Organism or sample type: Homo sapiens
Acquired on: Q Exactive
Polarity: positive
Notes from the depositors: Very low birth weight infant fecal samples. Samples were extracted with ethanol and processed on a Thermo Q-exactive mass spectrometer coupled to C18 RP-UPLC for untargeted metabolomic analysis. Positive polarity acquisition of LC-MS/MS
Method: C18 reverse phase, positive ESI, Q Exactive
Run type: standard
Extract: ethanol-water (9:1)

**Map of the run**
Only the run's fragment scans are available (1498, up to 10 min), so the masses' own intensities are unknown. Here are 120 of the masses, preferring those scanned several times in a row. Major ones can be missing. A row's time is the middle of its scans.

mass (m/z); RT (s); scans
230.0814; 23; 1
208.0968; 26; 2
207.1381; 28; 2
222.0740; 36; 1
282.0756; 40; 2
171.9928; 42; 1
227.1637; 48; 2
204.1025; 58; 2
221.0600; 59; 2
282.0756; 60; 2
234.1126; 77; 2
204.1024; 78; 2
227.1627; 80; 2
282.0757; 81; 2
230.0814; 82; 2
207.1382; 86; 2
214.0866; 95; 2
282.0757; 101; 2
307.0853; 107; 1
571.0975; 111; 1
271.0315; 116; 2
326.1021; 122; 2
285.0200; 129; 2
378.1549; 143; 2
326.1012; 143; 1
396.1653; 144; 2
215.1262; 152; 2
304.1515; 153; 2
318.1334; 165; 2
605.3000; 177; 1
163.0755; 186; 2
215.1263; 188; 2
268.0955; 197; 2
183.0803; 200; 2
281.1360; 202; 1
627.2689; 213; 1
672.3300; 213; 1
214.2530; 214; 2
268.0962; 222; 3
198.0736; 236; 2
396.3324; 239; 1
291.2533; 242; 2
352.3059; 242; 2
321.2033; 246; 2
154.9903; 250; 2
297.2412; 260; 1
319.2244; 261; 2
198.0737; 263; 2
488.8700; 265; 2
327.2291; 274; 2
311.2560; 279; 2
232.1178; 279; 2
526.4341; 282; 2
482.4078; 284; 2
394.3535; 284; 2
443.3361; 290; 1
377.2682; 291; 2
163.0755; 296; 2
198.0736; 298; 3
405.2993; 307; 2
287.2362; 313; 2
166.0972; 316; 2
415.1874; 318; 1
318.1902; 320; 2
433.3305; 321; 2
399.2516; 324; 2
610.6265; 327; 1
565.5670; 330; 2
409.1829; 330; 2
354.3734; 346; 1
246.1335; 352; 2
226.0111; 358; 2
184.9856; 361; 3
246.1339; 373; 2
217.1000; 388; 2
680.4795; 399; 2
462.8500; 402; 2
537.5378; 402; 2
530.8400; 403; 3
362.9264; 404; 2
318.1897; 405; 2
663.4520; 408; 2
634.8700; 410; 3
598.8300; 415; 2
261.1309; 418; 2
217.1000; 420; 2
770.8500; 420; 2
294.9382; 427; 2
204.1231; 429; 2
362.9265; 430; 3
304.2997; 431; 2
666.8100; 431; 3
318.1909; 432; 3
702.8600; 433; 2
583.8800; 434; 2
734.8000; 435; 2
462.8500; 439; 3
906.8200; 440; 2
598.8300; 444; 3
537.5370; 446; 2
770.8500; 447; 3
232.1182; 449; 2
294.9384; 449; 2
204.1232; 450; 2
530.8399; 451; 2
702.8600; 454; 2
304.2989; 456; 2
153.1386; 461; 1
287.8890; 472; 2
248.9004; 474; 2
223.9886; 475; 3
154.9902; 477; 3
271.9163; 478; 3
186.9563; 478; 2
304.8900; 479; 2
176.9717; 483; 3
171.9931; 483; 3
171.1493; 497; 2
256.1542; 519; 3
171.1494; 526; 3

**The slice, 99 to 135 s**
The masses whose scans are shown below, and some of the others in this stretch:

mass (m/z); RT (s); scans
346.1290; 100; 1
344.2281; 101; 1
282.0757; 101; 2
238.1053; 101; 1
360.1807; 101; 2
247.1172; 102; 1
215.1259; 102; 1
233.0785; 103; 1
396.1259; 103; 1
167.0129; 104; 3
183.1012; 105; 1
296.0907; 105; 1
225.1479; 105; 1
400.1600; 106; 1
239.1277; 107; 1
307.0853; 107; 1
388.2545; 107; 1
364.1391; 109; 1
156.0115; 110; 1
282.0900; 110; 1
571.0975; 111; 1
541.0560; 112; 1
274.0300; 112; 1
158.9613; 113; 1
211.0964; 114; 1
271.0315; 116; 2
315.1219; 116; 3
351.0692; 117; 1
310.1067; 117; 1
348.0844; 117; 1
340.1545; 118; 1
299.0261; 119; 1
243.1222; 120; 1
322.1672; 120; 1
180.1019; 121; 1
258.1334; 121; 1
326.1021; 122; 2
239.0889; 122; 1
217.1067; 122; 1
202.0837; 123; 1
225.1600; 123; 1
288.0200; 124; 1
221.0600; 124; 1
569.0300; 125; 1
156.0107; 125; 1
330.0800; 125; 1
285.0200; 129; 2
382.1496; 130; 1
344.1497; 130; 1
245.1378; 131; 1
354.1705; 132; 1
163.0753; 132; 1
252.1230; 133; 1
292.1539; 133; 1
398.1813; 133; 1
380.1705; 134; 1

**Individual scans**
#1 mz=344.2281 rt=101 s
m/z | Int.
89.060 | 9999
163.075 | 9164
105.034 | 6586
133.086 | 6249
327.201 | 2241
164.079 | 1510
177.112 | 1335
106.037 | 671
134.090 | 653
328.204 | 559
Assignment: Losses from the precursor: NH3 to 327.201. [M+NH4]+ of C14H30O8, probably heptaethylene glycol, OCCOCCOCCOCCOCCOCCOCCO. (p = 0.89). Class: Organooxygen compounds.
Possible structures for C14H30O8 [M+NH4]+ (probability):
heptaethylene glycol, OCCOCCOCCOCCOCCOCCOCCO 89%
something else 11%

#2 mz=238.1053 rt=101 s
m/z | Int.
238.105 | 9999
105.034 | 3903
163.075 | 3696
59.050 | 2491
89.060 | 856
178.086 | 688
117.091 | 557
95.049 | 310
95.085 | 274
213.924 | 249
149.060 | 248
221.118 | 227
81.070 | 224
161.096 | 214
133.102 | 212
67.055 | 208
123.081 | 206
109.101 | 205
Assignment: By mass alone: 95.085 C7H11+, 89.060 C4H9O2+, 81.070 C6H9+, 67.055 C5H7+, 59.050 C3H7O+. Often a marker: 89.060 (polyethylene glycol unit); isomers are possible. No formula scored well. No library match.

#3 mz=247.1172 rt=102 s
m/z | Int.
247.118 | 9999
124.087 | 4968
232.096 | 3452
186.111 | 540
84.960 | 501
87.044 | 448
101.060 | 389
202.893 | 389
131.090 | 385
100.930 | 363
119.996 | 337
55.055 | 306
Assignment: By mass alone: 101.060 C5H9O2+, 87.044 C4H7O2+, 55.055 C4H7+. Tentative formulas, best first: C12H15N4O2+, score 0.18. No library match.

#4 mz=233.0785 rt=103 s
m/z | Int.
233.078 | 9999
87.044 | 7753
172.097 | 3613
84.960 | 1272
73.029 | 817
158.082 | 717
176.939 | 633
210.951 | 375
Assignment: Ion formula probably C11H14NaO4+. A better scan would help confirm this. (p = 0.81)

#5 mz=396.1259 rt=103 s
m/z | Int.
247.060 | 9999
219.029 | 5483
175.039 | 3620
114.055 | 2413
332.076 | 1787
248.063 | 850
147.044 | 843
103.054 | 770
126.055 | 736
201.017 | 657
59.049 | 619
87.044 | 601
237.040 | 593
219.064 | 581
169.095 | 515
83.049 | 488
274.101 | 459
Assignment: By mass alone: 114.055 C5H8NO2+, 103.054 C8H7+, 87.044 C4H7O2+, 59.049 C3H7O+. No formula scored well. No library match.

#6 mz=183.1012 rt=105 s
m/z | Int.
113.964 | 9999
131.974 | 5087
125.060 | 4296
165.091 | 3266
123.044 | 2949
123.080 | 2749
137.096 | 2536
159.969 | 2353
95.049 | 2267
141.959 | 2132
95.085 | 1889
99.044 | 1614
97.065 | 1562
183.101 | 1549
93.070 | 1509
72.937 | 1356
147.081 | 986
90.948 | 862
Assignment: Losses from the precursor: H2O to 165.091, CH2O2 to 137.096, C2H4O2 to 123.080. C10H15O3+; most likely C10H14O3 as [M+H]+. No structure assigned. (p = 0.81)

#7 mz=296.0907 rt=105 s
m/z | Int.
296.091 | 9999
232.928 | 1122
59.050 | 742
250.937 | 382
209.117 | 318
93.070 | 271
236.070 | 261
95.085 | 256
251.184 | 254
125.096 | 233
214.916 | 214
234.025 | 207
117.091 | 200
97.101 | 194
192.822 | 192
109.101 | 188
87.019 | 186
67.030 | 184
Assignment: Likely inorganic or metal-containing ion. A better scan would help confirm this. (p = 0.77)

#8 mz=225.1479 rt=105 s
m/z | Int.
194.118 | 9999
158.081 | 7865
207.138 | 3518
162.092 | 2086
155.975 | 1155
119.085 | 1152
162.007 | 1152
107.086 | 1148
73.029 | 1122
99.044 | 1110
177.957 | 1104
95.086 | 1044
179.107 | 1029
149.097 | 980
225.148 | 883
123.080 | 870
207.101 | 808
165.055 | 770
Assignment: Losses from the precursor: H2O to 207.138, C2H6O to 179.107. Assigned product ions: 207.138 C13H19O2+, 119.085 C9H11+, 107.086 C8H11+, 99.044 C5H7O2+, 95.086 C7H11+, 73.029 C3H5O2+. Ion formula probably C13H21O3+. Some main peaks are unassigned, so the spectrum may be mixed.

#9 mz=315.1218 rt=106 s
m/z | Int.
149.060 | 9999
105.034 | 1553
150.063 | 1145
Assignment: [M+H]+ of C18H18O5, probably Diethylene glycol dibenzoate, O=C(OCCOCCOC(=O)c1ccccc1)c1ccccc1. (p = 0.84).
Possible structures for C18H18O5 [M+H]+ (probability):
Diethylene glycol dibenzoate, O=C(OCCOCCOC(=O)c1ccccc1)c1ccccc1 84%
something else 16%

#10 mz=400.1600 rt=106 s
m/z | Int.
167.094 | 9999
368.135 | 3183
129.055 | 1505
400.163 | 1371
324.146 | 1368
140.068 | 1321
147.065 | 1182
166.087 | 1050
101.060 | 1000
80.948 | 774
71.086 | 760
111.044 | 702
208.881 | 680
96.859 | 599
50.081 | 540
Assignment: Losses from the precursor: CH4O to 368.135. Assigned product ions: 368.135 C17H22NO8+, 129.055 C6H9O3+. Ion formula probably C18H26NO9+. (p = 0.53)

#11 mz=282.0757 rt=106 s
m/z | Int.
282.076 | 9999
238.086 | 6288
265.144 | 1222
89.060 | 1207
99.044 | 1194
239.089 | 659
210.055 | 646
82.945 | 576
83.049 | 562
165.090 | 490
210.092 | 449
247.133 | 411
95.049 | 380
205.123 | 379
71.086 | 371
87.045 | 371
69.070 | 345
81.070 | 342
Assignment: Losses from the precursor: CO2 to 238.086. Ion formula probably C16H12NO4+. (p = 0.61)

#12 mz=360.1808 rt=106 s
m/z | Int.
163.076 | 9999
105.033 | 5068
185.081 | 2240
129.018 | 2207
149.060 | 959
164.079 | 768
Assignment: C20H26NO5+; most likely C20H22O5 as [M+NH4]+. No structure assigned. (p = 0.95) Class: Benzene and substituted derivatives.

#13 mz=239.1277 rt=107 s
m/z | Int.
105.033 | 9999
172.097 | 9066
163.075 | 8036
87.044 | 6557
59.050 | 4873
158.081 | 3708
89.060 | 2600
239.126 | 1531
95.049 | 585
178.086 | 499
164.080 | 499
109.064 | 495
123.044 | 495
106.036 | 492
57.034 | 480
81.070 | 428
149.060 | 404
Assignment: C13H19O4+; most likely C13H18O4 as [M+H]+. No structure assigned. (p = 0.86) Class: Benzene and substituted derivatives.

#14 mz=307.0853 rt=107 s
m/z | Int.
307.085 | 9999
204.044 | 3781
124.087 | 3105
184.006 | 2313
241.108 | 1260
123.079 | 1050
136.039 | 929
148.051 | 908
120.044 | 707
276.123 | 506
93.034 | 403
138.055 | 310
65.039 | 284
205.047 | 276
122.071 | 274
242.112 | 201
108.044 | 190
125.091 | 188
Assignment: [M+H]+ of C13H14N4O3S, probably Cc1cc(C)nc(NS(=O)(=O)c2ccc(NC=O)cc2)n1. (p = 0.73).
Possible structures for C13H14N4O3S [M+H]+ (probability):
Cc1cc(C)nc(NS(=O)(=O)c2ccc(NC=O)cc2)n1 73%
something else 27%

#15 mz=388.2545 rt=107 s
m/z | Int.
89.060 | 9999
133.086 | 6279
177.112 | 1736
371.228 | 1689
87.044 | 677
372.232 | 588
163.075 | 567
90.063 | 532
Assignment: Losses from the precursor: NH3 to 371.228. [M+NH4]+ of C16H34O9; best candidate, uncertain: Octaethylene glycol, OCCOCCOCCOCCOCCOCCOCCOCCO. (p = 0.52).
Possible structures for C16H34O9 [M+NH4]+ (probability):
Octaethylene glycol, OCCOCCOCCOCCOCCOCCOCCOCCO 52%
something else 48%

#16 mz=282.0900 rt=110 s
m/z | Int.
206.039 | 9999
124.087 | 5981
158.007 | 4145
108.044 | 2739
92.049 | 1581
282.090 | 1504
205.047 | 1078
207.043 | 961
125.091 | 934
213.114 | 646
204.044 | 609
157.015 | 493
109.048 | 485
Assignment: By mass alone: 92.049 C6H6N+. Tentative formulas, best first: C12H16N3O3S+, score 0.60. If right, neutral C12H15N3O3S, [M+H]+. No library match.

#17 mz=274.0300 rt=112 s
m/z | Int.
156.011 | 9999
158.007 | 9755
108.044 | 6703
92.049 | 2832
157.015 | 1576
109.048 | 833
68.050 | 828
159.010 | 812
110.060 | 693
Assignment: By mass alone: 92.049 C6H6N+, 68.050 C4H6N+. Tentative formulas, best first: C11H13ClNO3S+, score 0.11. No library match.

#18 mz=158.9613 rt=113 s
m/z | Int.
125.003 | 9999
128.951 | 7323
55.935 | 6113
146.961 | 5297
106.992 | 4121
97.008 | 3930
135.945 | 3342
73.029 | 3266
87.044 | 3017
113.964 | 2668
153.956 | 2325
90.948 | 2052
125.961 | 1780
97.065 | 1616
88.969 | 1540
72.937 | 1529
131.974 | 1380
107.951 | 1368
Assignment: Likely inorganic or metal-containing ion. (p = 0.80)

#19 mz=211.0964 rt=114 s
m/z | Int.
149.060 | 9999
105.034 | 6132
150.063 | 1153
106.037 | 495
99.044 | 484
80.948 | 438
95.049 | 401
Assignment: Tentatively 2-(2-Hydroxyethoxy)ethyl benzoate, O=C(OCCOCCO)c1ccccc1 or a related isomer (C11H14O4, [M+H]+). (p = 0.52).
Possible structures for C11H14O4 [M+H]+ (probability):
2-(2-Hydroxyethoxy)ethyl benzoate, O=C(OCCOCCO)c1ccccc1 44%
something else 56%

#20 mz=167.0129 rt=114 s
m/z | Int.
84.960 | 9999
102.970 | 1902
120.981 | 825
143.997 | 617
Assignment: Likely inorganic or metal-containing ion. (p = 0.80)

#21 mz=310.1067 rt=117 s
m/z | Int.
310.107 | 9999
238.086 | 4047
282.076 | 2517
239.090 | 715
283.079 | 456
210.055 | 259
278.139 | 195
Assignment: Losses from the precursor: C2H4 to 282.076. Peaks explained: 282.076 C16H12NO4+, 238.086 C15H12NO2+. Ion formula probably C18H16NO4+. (p = 0.58)

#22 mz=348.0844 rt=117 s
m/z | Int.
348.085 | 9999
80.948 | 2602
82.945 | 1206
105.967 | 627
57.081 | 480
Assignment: The ion is C18H15NNaO5+. This ion alone may not settle the call.

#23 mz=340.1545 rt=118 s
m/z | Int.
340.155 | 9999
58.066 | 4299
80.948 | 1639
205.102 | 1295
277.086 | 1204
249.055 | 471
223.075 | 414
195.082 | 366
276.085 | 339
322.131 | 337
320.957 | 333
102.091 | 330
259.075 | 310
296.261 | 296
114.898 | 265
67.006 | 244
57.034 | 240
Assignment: The ion is C20H22NO4+. A better scan would help confirm this. (p = 0.95)

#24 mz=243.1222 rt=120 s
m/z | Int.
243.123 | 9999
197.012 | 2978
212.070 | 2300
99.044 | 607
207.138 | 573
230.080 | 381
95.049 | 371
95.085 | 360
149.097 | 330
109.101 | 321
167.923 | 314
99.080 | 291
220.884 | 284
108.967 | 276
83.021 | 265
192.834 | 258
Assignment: The ion is C12H19O5+. A better scan would help confirm this.

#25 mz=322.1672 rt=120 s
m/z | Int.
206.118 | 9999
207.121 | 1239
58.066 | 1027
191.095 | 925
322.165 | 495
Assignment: Ion formula probably C17H24NO5+. (p = 0.58)

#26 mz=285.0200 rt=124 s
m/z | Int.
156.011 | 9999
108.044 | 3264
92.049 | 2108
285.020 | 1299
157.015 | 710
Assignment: C10H9ClN4O2S, seen as [M+H]+. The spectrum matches Sulfachloropyridazine, Nc1ccc(S(=O)(=O)Nc2ccc(Cl)nn2)cc1 (MSI level 2). Could also be Sulfaclozine (Nc1ccc(S(=O)(=O)Nc2cncc(Cl)n2)cc1).

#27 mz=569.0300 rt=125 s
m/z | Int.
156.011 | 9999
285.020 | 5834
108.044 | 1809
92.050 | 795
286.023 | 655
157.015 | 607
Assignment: Comes out with scan 26, and together they fit one molecule, C10H9ClN4O2S, as [M+H]+ there and [2M+H]+ here. So this ion is probably C20H19Cl2N8O4S2+.

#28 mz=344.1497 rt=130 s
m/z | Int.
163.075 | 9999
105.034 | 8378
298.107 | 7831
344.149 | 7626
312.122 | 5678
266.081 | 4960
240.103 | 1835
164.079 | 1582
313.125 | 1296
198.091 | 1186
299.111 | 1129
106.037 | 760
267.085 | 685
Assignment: Peaks explained: 312.122 C18H18NO4+, 298.107 C17H16NO4+, 163.075 C10H11O2+, 105.034 C7H5O+. C19H22NO5+; most likely C19H21NO5 as [M+H]+. No structure assigned. (p = 0.95)

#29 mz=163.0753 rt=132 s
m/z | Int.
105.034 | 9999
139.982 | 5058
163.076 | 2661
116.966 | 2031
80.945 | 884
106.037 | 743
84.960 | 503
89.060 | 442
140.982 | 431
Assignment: The ion is C10H11O2+. (p = 1.00)

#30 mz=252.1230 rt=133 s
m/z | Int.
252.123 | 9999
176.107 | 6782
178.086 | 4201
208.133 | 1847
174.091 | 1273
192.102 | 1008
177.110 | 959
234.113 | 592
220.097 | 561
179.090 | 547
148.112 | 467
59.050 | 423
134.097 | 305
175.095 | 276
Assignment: C13H18NO4+; most likely C13H17NO4 as [M+H]+. No structure assigned. (p = 0.94).
Possible structures for C13H17NO4 [M+H]+ (probability):
C=CC1=CC(C(C)(C)C(=O)O)C=CN1C(=O)OC 5%
COC(=O)c1c(C=C(C)C(=O)O)c(C)n(C)c1C 5%
something else 90%

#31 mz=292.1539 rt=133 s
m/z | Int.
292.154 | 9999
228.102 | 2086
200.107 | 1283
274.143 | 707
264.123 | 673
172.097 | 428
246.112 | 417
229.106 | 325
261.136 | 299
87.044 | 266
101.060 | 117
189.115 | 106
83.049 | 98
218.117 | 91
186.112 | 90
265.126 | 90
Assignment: Assigned ions: 228.102 C14H14NO2+, 200.107 C13H14NO+. C16H22NO4+; most likely C16H21NO4 as [M+H]+. No structure assigned. (p = 0.94)

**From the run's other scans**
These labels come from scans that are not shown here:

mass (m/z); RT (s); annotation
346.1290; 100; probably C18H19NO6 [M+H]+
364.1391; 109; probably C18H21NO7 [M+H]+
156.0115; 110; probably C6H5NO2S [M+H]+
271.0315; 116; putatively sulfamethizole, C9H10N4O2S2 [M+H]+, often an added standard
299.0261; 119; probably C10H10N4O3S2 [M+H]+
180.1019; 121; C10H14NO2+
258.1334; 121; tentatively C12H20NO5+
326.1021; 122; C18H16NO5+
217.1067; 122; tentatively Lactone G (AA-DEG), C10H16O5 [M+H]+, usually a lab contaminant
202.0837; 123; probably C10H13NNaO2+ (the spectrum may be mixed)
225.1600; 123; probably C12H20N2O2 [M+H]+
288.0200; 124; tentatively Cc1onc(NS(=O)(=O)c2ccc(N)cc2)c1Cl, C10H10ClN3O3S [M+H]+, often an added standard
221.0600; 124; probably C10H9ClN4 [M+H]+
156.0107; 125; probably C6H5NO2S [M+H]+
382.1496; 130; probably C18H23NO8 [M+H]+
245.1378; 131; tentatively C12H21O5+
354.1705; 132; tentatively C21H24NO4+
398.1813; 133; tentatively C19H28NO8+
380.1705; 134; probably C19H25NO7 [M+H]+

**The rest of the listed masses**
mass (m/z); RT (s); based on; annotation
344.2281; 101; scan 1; likely heptaethylene glycol, C14H30O8 [M+NH4]+, usually a lab contaminant
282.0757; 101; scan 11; tentatively C16H12NO4+
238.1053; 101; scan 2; no label
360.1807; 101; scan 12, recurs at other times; probably C20H22O5 [M+NH4]+ (perhaps background, or a peak's tail)
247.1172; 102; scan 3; no label
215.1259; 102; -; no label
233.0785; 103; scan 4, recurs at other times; tentatively C11H14NaO4+ (perhaps background, or a peak's tail)
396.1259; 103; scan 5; no label
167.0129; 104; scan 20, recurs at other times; probably an inorganic or metal-containing ion (perhaps background, or a peak's tail)
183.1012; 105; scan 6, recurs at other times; probably C10H14O3 [M+H]+ (perhaps background, or a peak's tail)
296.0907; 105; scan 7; probably an inorganic or metal-containing ion
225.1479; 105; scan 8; tentatively C13H21O3+ (the spectrum may be mixed)
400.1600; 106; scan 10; tentatively C18H26NO9+
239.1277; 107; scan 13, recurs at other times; probably C13H18O4 [M+H]+ (perhaps background, or a peak's tail)
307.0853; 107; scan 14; likely Cc1cc(C)nc(NS(=O)(=O)c2ccc(NC=O)cc2)n1, C13H14N4O3S [M+H]+
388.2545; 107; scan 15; tentatively Octaethylene glycol, C16H34O9 [M+NH4]+, usually a lab contaminant
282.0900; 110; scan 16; no label
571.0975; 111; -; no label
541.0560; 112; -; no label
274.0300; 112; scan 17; no label
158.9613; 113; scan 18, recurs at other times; probably an inorganic or metal-containing ion (perhaps background, or a peak's tail)
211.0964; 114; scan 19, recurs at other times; tentatively 2-(2-Hydroxyethoxy)ethyl benzoate or an isomer, C11H14O4 [M+H]+, usually a lab contaminant (perhaps background, or a peak's tail)
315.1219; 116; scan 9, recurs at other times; likely Diethylene glycol dibenzoate, C18H18O5 [M+H]+, usually a lab contaminant (perhaps background, or a peak's tail)
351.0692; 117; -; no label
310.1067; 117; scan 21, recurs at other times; tentatively C18H16NO4+ (perhaps background, or a peak's tail)
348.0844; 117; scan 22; probably C18H15NNaO5+
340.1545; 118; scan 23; probably C20H22NO4+
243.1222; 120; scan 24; probably C12H19O5+
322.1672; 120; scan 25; tentatively C17H24NO5+
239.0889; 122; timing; probably [M+Na]+ of the molecule that gives 217.1067 (tentatively Lactone G (AA-DEG)), usually a lab contaminant
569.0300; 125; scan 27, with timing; probably [2M+H]+ of the molecule that gives 285.0200 (putatively Sulfachloropyridazine or an isomer), often an added standard
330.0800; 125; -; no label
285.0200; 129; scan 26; putatively Sulfachloropyridazine or an isomer, C10H9ClN4O2S [M+H]+, often an added standard
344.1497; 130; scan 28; probably C19H21NO5 [M+H]+
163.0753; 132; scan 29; C10H11O2+
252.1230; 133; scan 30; probably C13H17NO4 [M+H]+
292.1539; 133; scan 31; probably C16H21NO4 [M+H]+

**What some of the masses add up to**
- At 122 s, 2 masses probably come from one molecule, tentatively Lactone G (AA-DEG) (C10H16O5), usually a lab contaminant: 217.1067 [M+H]+ and 239.0889 [M+Na]+.
- At 129 s, 2 masses probably come from one molecule, putatively Sulfachloropyridazine or an isomer (C10H9ClN4O2S), often an added standard: 285.0200 [M+H]+ and 569.0300 [2M+H]+.